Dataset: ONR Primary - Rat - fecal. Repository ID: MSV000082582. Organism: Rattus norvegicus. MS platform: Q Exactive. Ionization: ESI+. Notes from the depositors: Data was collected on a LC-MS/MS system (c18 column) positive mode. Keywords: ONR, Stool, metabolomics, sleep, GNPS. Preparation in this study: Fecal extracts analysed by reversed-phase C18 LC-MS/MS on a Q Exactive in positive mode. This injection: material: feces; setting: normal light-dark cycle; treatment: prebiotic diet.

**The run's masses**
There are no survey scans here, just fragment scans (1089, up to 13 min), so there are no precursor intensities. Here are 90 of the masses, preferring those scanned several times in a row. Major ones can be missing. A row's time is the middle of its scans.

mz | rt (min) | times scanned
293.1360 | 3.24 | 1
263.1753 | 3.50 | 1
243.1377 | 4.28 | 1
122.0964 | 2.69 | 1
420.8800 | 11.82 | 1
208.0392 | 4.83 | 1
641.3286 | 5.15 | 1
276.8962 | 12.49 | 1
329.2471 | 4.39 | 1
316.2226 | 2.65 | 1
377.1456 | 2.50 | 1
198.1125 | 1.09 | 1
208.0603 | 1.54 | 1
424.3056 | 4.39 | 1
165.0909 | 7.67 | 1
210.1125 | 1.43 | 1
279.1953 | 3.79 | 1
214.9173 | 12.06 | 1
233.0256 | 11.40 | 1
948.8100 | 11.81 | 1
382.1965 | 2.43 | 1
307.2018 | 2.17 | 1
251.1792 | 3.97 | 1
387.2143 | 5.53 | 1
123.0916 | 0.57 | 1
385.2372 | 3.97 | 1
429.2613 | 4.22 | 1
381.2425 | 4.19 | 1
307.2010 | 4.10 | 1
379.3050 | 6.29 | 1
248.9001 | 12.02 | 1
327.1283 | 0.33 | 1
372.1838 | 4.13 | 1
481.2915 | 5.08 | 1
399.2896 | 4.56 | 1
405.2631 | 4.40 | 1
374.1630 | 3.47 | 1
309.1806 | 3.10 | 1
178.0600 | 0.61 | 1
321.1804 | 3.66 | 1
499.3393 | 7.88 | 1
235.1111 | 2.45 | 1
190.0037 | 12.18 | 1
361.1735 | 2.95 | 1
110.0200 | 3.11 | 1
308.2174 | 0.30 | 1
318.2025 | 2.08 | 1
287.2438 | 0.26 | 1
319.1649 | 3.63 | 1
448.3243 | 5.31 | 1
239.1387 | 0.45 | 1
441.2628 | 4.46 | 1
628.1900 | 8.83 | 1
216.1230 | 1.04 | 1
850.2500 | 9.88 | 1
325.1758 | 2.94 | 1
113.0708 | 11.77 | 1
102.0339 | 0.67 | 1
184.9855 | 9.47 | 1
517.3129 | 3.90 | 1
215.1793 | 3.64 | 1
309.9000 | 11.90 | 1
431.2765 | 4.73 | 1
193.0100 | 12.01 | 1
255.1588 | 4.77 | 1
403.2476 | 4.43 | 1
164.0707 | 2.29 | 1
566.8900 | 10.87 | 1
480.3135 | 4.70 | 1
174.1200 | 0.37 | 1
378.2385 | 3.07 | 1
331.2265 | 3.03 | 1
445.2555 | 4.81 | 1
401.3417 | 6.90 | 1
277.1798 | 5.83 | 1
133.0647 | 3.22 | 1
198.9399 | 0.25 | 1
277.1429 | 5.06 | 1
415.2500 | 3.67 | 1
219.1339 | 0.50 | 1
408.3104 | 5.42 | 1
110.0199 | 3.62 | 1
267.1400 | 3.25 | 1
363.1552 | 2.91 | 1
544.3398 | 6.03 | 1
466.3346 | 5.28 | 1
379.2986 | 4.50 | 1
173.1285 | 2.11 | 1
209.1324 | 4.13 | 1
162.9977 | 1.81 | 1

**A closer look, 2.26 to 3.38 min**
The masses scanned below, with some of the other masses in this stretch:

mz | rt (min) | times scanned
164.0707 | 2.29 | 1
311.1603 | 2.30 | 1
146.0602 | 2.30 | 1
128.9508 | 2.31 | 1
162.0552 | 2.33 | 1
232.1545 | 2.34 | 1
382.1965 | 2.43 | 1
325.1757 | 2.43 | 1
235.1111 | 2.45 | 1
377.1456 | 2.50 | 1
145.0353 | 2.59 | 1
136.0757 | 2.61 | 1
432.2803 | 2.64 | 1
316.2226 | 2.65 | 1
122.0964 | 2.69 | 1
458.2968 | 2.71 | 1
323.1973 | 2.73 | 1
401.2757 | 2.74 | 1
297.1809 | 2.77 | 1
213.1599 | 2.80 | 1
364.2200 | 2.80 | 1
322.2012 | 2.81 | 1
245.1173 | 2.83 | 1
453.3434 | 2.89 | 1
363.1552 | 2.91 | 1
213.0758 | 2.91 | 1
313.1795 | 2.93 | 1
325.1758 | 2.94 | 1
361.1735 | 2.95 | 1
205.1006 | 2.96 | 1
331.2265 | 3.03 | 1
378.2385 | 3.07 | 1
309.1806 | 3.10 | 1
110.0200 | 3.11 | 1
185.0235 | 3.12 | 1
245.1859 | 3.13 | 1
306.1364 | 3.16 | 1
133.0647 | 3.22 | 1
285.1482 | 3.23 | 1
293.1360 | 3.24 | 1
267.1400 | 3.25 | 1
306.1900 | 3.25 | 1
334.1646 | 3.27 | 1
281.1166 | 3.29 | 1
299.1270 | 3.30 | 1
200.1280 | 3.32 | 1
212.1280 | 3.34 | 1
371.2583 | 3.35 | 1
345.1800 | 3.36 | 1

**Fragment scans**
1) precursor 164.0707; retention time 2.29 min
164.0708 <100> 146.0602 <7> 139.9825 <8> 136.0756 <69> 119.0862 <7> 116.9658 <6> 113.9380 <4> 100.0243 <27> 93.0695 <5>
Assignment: Tentative composition C9H10NO2+. A better scan would help confirm this. Confidence 0.87.
Possible structures for C9H9NO2 [M+H]+ (probability): CN1CC2=C(C(=O)CC=C2)C1=O, p=13%; O=CNC=Cc1ccc(O)cc1, p=11%; 4-(aziridin-1-yl)-5-methylcyclohexa-3,5-diene-1,2-dione, CC1=CC(=O)C(=O)C=C1N1CC1, p=5%; N-[(E)-2-(3-hydroxyphenyl)ethenyl]formamide, O=CNC=Cc1cccc(O)c1, p=5%; not listed, p=66%
Assigned peaks: 164.0708 C9H10NO2+ precursor; 146.0602 C9H8NO+ loss of H2O; 136.0756 C8H10NO+ loss of CO; 93.0695 C7H9+ loss of C2HNO2

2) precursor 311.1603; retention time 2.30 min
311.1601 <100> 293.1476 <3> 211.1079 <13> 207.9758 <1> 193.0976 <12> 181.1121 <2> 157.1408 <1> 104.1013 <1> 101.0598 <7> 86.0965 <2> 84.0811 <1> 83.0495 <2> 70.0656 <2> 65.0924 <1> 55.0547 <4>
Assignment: Tentative composition C15H23N2O5+. Confidence 0.68.
Possible structures for C15H22N2O5 [M+H]+ (probability): 5-[[3-(4-carboxybutoxy)-2-pyridinyl]amino]pentanoic acid, O=C(O)CCCCNc1ncccc1OCCCCC(=O)O, p=31%; O=C(O)CCCCN(CCCCC(=O)O)c1ncccc1O (in silico), p=3%; not listed, p=66%
Assigned peaks: 311.1601 C15H23N2O5+ precursor; 211.1079 C10H15N2O3+; 193.0976 C10H13N2O2+; 101.0598 C5H9O2+; 86.0965 C5H12N+; 84.0811 C5H10N+; 83.0495 C5H7O+; 70.0656 C4H8N+; 55.0547 C4H7+

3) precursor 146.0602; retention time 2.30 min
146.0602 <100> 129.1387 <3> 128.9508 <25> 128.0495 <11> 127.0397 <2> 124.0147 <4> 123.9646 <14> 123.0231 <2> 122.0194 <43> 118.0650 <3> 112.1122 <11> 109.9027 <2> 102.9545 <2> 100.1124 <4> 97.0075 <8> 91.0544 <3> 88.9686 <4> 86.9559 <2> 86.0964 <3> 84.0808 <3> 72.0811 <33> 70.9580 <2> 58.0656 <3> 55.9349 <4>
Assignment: Tentative composition C9H8NO+. A better scan would help confirm this. Much of the strong signal is not assigned to this ion.

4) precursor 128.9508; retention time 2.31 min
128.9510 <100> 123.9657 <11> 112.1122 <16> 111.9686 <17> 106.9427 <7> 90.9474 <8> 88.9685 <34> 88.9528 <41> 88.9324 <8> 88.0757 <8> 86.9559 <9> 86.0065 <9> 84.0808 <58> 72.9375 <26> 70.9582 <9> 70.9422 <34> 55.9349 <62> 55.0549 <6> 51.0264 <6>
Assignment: Reads as inorganic or metal-containing ion. Confidence 0.80.

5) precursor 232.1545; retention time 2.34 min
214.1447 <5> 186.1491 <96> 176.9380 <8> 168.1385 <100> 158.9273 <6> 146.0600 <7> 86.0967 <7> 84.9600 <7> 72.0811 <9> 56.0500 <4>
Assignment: The ion is C11H22NO4+. Confidence 1.00. Likely class: Carboxylic acids and derivatives.
Assigned peaks: 214.1447 C11H20NO3+ loss of H2O; 186.1491 C10H20NO2+ loss of CH2O2; 168.1385 C10H18NO+ loss of CH2O2 + H2O; 86.0967 C5H12N+; 72.0811 C4H10N+; 56.0500 C3H6N+

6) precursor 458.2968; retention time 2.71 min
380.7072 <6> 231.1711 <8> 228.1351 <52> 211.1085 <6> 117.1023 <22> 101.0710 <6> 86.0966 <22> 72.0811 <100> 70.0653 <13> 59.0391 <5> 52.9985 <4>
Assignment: C21H40N5O6+; most likely C21H39N5O6 as [M+H]+. No structure assigned. Confidence 0.98.
Possible structures for C21H39N5O6 [M+H]+ (probability): CC(C)CC(NC(=O)C(NC(=O)C(CCC(N)=O)NC(=O)C(N)C(C)C)C(C)C)C(=O)O (in silico), p=7%; CCC(C)C(NC(=O)C(NC(=O)C(CCC(N)=O)NC(=O)C(N)C(C)C)C(C)C)C(=O)O (in silico), p=3%; not listed, p=90%
Assigned peaks: 231.1711 C11H23N2O3+; 228.1351 C10H18N3O3+; 211.1085 C10H15N2O3+; 117.1023 C5H13N2O+; 101.0710 C4H9N2O+; 86.0966 C5H12N+; 72.0811 C4H10N+; 70.0653 C4H8N+

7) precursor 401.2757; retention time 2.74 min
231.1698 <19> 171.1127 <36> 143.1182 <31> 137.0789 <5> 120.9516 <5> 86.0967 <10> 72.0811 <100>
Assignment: C19H37N4O5+; most likely C19H36N4O5 as [M+H]+. No structure assigned. Confidence 0.98.
Possible structures for C19H36N4O5 [M+H]+ (probability): CC(C)CC(NC(=O)C(NC(=O)C(C)NC(=O)C(N)C(C)C)C(C)C)C(=O)O (in silico), p=14%; CCC(C)C(NC(=O)C(NC(=O)C(C)NC(=O)C(N)C(C)C)C(C)C)C(=O)O, p=11%; not listed, p=75%
Assigned peaks: 231.1698 C11H23N2O3+; 171.1127 C8H15N2O2+; 143.1182 C7H15N2O+; 86.0967 C5H12N+; 72.0811 C4H10N+

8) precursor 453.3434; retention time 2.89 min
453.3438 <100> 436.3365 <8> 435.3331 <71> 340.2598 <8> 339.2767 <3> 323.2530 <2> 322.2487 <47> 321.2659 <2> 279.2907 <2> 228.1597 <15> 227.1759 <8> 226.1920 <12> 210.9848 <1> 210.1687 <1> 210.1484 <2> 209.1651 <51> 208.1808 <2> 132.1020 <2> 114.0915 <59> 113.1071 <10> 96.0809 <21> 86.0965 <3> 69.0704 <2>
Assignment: The ion is C24H45N4O4+. Confidence 0.99. Likely class: Lactams.
Assigned peaks: 453.3438 C24H45N4O4+ precursor; 435.3331 C24H43N4O3+ loss of H2O; 340.2598 C18H34N3O3+; 339.2767 C18H35N4O2+; 322.2487 C18H32N3O2+; 228.1597 C12H22NO3+; 227.1759 C12H23N2O2+; 226.1920 C12H24N3O+; 209.1651 C12H21N2O+; 114.0915 C6H12NO+; 113.1071 C6H13N2+; 96.0809 C6H10N+

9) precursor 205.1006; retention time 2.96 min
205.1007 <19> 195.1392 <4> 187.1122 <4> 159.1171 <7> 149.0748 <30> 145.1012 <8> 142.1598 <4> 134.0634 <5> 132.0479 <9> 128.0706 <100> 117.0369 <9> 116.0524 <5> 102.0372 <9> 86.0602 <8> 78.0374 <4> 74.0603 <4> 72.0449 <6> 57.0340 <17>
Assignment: C8H17N2O2S+; most likely C8H16N2O2S as [M+H]+. No structure assigned. Confidence 0.92. Likely class: Carboxylic acids and derivatives.
Possible structures for C8H16N2O2S [M+H]+ (probability): CCC(=O)NCCC(=O)NCCS (in silico), p=10%; not listed, p=90%
Assigned peaks: 205.1007 C8H17N2O2S+ precursor; 149.0748 C5H13N2OS+ loss of C3H4O; 134.0634 C5H12NOS+ loss of C3H5NO; 132.0479 C5H10NOS+ loss of C3H7NO; 128.0706 C6H10NO2+ loss of C2H7NS; 117.0369 C5H9OS+ loss of C3H8N2O; 116.0524 C5H10NS+ loss of C3H7NO2; 102.0372 C4H8NS+; 86.0602 C4H8NO+; 78.0374 C2H8NS+; 74.0603 C3H8NO+; 72.0449 C3H6NO+; 57.0340 C3H5O+

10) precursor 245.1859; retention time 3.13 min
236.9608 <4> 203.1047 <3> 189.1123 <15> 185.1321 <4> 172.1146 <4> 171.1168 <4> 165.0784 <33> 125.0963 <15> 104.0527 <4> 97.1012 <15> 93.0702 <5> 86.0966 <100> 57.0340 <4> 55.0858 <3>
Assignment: C12H25N2O3+; most likely C12H24N2O3 as [M+H]+. No structure assigned. Confidence 0.90. Likely class: Carboxylic acids and derivatives. A better scan would help confirm this.
Assigned peaks: 125.0963 C8H13O+; 97.1012 C7H13+; 93.0702 C7H9+; 86.0966 C5H12N+

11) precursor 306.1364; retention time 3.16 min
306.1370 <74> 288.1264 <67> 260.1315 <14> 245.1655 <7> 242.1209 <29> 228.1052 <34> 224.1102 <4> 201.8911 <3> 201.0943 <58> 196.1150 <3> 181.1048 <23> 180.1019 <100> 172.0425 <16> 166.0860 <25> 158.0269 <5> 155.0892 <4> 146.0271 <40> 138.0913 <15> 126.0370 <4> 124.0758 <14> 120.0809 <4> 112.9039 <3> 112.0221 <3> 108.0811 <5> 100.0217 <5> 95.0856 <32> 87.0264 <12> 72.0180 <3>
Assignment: C13H24NO5S+; most likely C13H23NO5S as [M+H]+. No structure assigned. Confidence 0.96. Likely class: Carboxylic acids and derivatives.
Assigned peaks: 306.1370 C13H24NO5S+ precursor; 288.1264 C13H22NO4S+ loss of H2O; 260.1315 C12H22NO3S+ loss of CH2O2; 242.1209 C12H20NO2S+ loss of CH2O2 + H2O; 228.1052 C11H18NO2S+ loss of C2H6O3; 201.0943 C10H17O2S+; 180.1019 C10H14NO2+; 172.0425 C7H10NO2S+; 166.0860 C9H12NO2+; 158.0269 C6H8NO2S+; 155.0892 C9H15S+; 146.0271 C5H8NO2S+; 138.0913 C8H12NO+; 124.0758 C7H10NO+; 108.0811 C7H10N+; 100.0217 C4H6NS+; 95.0856 C7H11+; 87.0264 C4H7S+

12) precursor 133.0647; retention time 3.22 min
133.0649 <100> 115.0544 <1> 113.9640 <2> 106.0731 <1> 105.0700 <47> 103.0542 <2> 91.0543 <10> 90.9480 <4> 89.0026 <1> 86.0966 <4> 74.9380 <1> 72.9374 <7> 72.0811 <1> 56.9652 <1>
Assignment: The ion is C9H9O+. Confidence 1.00.
Assigned peaks: 133.0649 C9H9O+ precursor; 105.0700 C8H9+ loss of CO; 91.0543 C7H7+ loss of C2H2O

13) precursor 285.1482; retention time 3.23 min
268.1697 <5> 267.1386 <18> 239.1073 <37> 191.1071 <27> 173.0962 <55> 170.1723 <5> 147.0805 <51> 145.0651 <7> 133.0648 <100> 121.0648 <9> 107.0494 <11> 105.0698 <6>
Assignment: The ion is C18H21O3+. Confidence 1.00.
Assigned peaks: 267.1386 C18H19O2+ loss of H2O; 239.1073 C16H15O2+ loss of C2H6O; 191.1071 C12H15O2+ loss of C6H6O; 173.0962 C12H13O+; 147.0805 C10H11O+; 145.0651 C10H9O+; 133.0648 C9H9O+; 121.0648 C8H9O+; 107.0494 C7H7O+; 105.0698 C8H9+

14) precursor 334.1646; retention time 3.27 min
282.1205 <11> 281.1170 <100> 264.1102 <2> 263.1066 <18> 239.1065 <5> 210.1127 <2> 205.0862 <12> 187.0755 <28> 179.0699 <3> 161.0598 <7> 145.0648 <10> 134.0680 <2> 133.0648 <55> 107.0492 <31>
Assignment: C18H24NO5+; most likely C18H20O5 as [M+NH4]+. No structure assigned. Confidence 0.99.
Assigned peaks: 281.1170 C18H17O3+ loss of 2 H2O + NH3; 263.1066 C18H15O2+; 239.1065 C16H15O2+; 205.0862 C12H13O3+; 187.0755 C12H11O2+; 161.0598 C10H9O2+; 145.0648 C10H9O+; 133.0648 C9H9O+; 107.0492 C7H7O+

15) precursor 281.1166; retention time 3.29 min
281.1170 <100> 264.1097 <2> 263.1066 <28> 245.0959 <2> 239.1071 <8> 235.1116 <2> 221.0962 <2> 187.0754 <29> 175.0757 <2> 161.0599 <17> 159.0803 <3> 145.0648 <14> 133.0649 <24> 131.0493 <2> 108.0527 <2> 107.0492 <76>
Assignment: Comes out with scan 14, and together they fit one molecule, C18H20O5, as [M+NH4]+ there and [M+H-2H2O]+ here. The ion is then C18H17O3+.
Assigned peaks: 281.1170 C18H17O3+ precursor; 263.1066 C18H15O2+ loss of H2O; 239.1071 C16H15O2+ loss of C2H2O; 187.0754 C12H11O2+ loss of C6H6O; 161.0599 C10H9O2+; 159.0803 C11H11O+; 145.0648 C10H9O+; 133.0649 C9H9O+; 107.0492 C7H7O+

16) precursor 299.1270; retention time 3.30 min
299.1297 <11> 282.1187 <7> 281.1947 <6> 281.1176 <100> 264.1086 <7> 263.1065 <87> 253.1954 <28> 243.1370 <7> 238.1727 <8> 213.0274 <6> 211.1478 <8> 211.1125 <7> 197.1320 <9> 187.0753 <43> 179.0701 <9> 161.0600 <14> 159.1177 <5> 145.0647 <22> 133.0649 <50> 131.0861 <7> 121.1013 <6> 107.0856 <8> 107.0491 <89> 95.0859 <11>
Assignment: Comes out with scan 14, and the two masses fit one molecule, C18H20O5, as [M+NH4]+ there and [M+H-H2O]+ here. Going by this scan only: Level 3: C18H18O4 | [M+H]+ | Enterolactone or isomer | O=C1OCC(Cc2cccc(O)c2)C1Cc1cccc(O)c1. (Furanoid lignans).
Assigned peaks: 299.1297 C18H19O4+ precursor; 281.1176 C18H17O3+ loss of H2O; 263.1065 C18H15O2+ loss of 2 H2O; 187.0753 C12H11O2+; 179.0701 C10H11O3+; 161.0600 C10H9O2+; 145.0647 C10H9O+; 133.0649 C9H9O+; 107.0491 C7H7O+

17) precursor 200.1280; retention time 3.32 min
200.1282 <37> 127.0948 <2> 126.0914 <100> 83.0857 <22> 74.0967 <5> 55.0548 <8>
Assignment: The ion is C10H18NO3+. Confidence 1.00.
Assigned peaks: 200.1282 C10H18NO3+ precursor; 126.0914 C7H12NO+ loss of C3H6O2; 83.0857 C6H11+; 74.0967 C4H12N+; 55.0548 C4H7+

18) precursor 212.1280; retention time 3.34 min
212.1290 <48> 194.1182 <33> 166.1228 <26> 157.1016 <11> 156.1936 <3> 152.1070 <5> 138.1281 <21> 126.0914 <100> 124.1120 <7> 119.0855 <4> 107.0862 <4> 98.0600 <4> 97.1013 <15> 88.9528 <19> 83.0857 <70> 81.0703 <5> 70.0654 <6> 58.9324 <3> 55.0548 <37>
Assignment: C11H18NO3+; most likely C11H17NO3 as [M+H]+. No structure assigned. Confidence 0.84.
Assigned peaks: 212.1290 C11H18NO3+ precursor; 194.1182 C11H16NO2+ loss of H2O; 166.1228 C10H16NO+ loss of CH2O2; 152.1070 C9H14NO+ loss of C2H4O2; 138.1281 C9H16N+ loss of C2H2O3; 126.0914 C7H12NO+ loss of C4H6O2; 124.1120 C8H14N+ loss of C3H4O3; 97.1013 C7H13+; 83.0857 C6H11+; 81.0703 C6H9+; 70.0654 C4H8N+; 55.0548 C4H7+

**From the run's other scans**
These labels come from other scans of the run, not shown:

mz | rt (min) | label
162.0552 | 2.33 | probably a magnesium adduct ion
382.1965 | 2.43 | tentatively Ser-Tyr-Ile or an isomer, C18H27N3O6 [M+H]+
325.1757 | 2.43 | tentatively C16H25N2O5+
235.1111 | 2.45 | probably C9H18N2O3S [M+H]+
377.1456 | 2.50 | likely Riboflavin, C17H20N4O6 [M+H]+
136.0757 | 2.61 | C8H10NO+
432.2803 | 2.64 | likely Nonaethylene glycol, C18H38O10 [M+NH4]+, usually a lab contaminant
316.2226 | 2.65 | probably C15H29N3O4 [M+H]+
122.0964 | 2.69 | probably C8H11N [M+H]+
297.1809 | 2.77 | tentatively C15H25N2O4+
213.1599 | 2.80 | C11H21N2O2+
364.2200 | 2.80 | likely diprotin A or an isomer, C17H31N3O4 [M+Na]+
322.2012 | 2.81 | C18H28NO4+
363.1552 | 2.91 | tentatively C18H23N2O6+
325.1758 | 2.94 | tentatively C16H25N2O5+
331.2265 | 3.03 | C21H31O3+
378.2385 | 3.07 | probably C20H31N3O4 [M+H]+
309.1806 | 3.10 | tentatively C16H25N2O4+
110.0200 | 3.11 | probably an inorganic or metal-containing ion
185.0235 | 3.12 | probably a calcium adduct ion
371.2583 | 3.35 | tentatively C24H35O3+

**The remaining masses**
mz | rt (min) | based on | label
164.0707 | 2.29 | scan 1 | tentatively C9H10NO2+
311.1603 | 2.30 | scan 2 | tentatively C15H23N2O5+
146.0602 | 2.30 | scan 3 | tentatively C9H8NO+ (the spectrum may be mixed)
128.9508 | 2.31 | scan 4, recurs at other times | probably an inorganic or metal-containing ion (perhaps background, or a peak's tail)
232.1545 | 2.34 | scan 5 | C11H22NO4+
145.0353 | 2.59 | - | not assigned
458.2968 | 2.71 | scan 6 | probably C21H39N5O6 [M+H]+
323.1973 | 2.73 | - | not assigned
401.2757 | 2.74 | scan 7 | probably C19H36N4O5 [M+H]+
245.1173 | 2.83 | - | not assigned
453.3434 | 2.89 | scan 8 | C24H45N4O4+
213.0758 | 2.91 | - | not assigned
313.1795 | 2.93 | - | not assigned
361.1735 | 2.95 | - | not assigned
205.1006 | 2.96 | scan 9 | probably C8H16N2O2S [M+H]+
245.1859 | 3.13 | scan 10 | probably C12H24N2O3 [M+H]+
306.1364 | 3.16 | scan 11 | probably C13H23NO5S [M+H]+
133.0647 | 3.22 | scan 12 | C9H9O+
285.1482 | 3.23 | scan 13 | C18H21O3+
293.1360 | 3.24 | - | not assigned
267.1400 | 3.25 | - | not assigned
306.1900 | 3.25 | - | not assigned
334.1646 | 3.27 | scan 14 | probably C18H20O5 [M+NH4]+
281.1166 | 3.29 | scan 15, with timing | probably [M+H-H2O]+ of the molecule that gives 299.1270 (tentatively Enterolactone or an isomer)
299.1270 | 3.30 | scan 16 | tentatively Enterolactone or an isomer, C18H18O4 [M+H]+
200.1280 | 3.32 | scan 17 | C10H18NO3+
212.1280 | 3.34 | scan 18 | probably C11H17NO3 [M+H]+
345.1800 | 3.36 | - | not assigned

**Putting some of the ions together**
- At 3.30 min, 2 masses probably come from one molecule, tentatively Enterolactone or an isomer (C18H18O4): 299.1270 [M+H]+ and 281.1166 [M+H-H2O]+.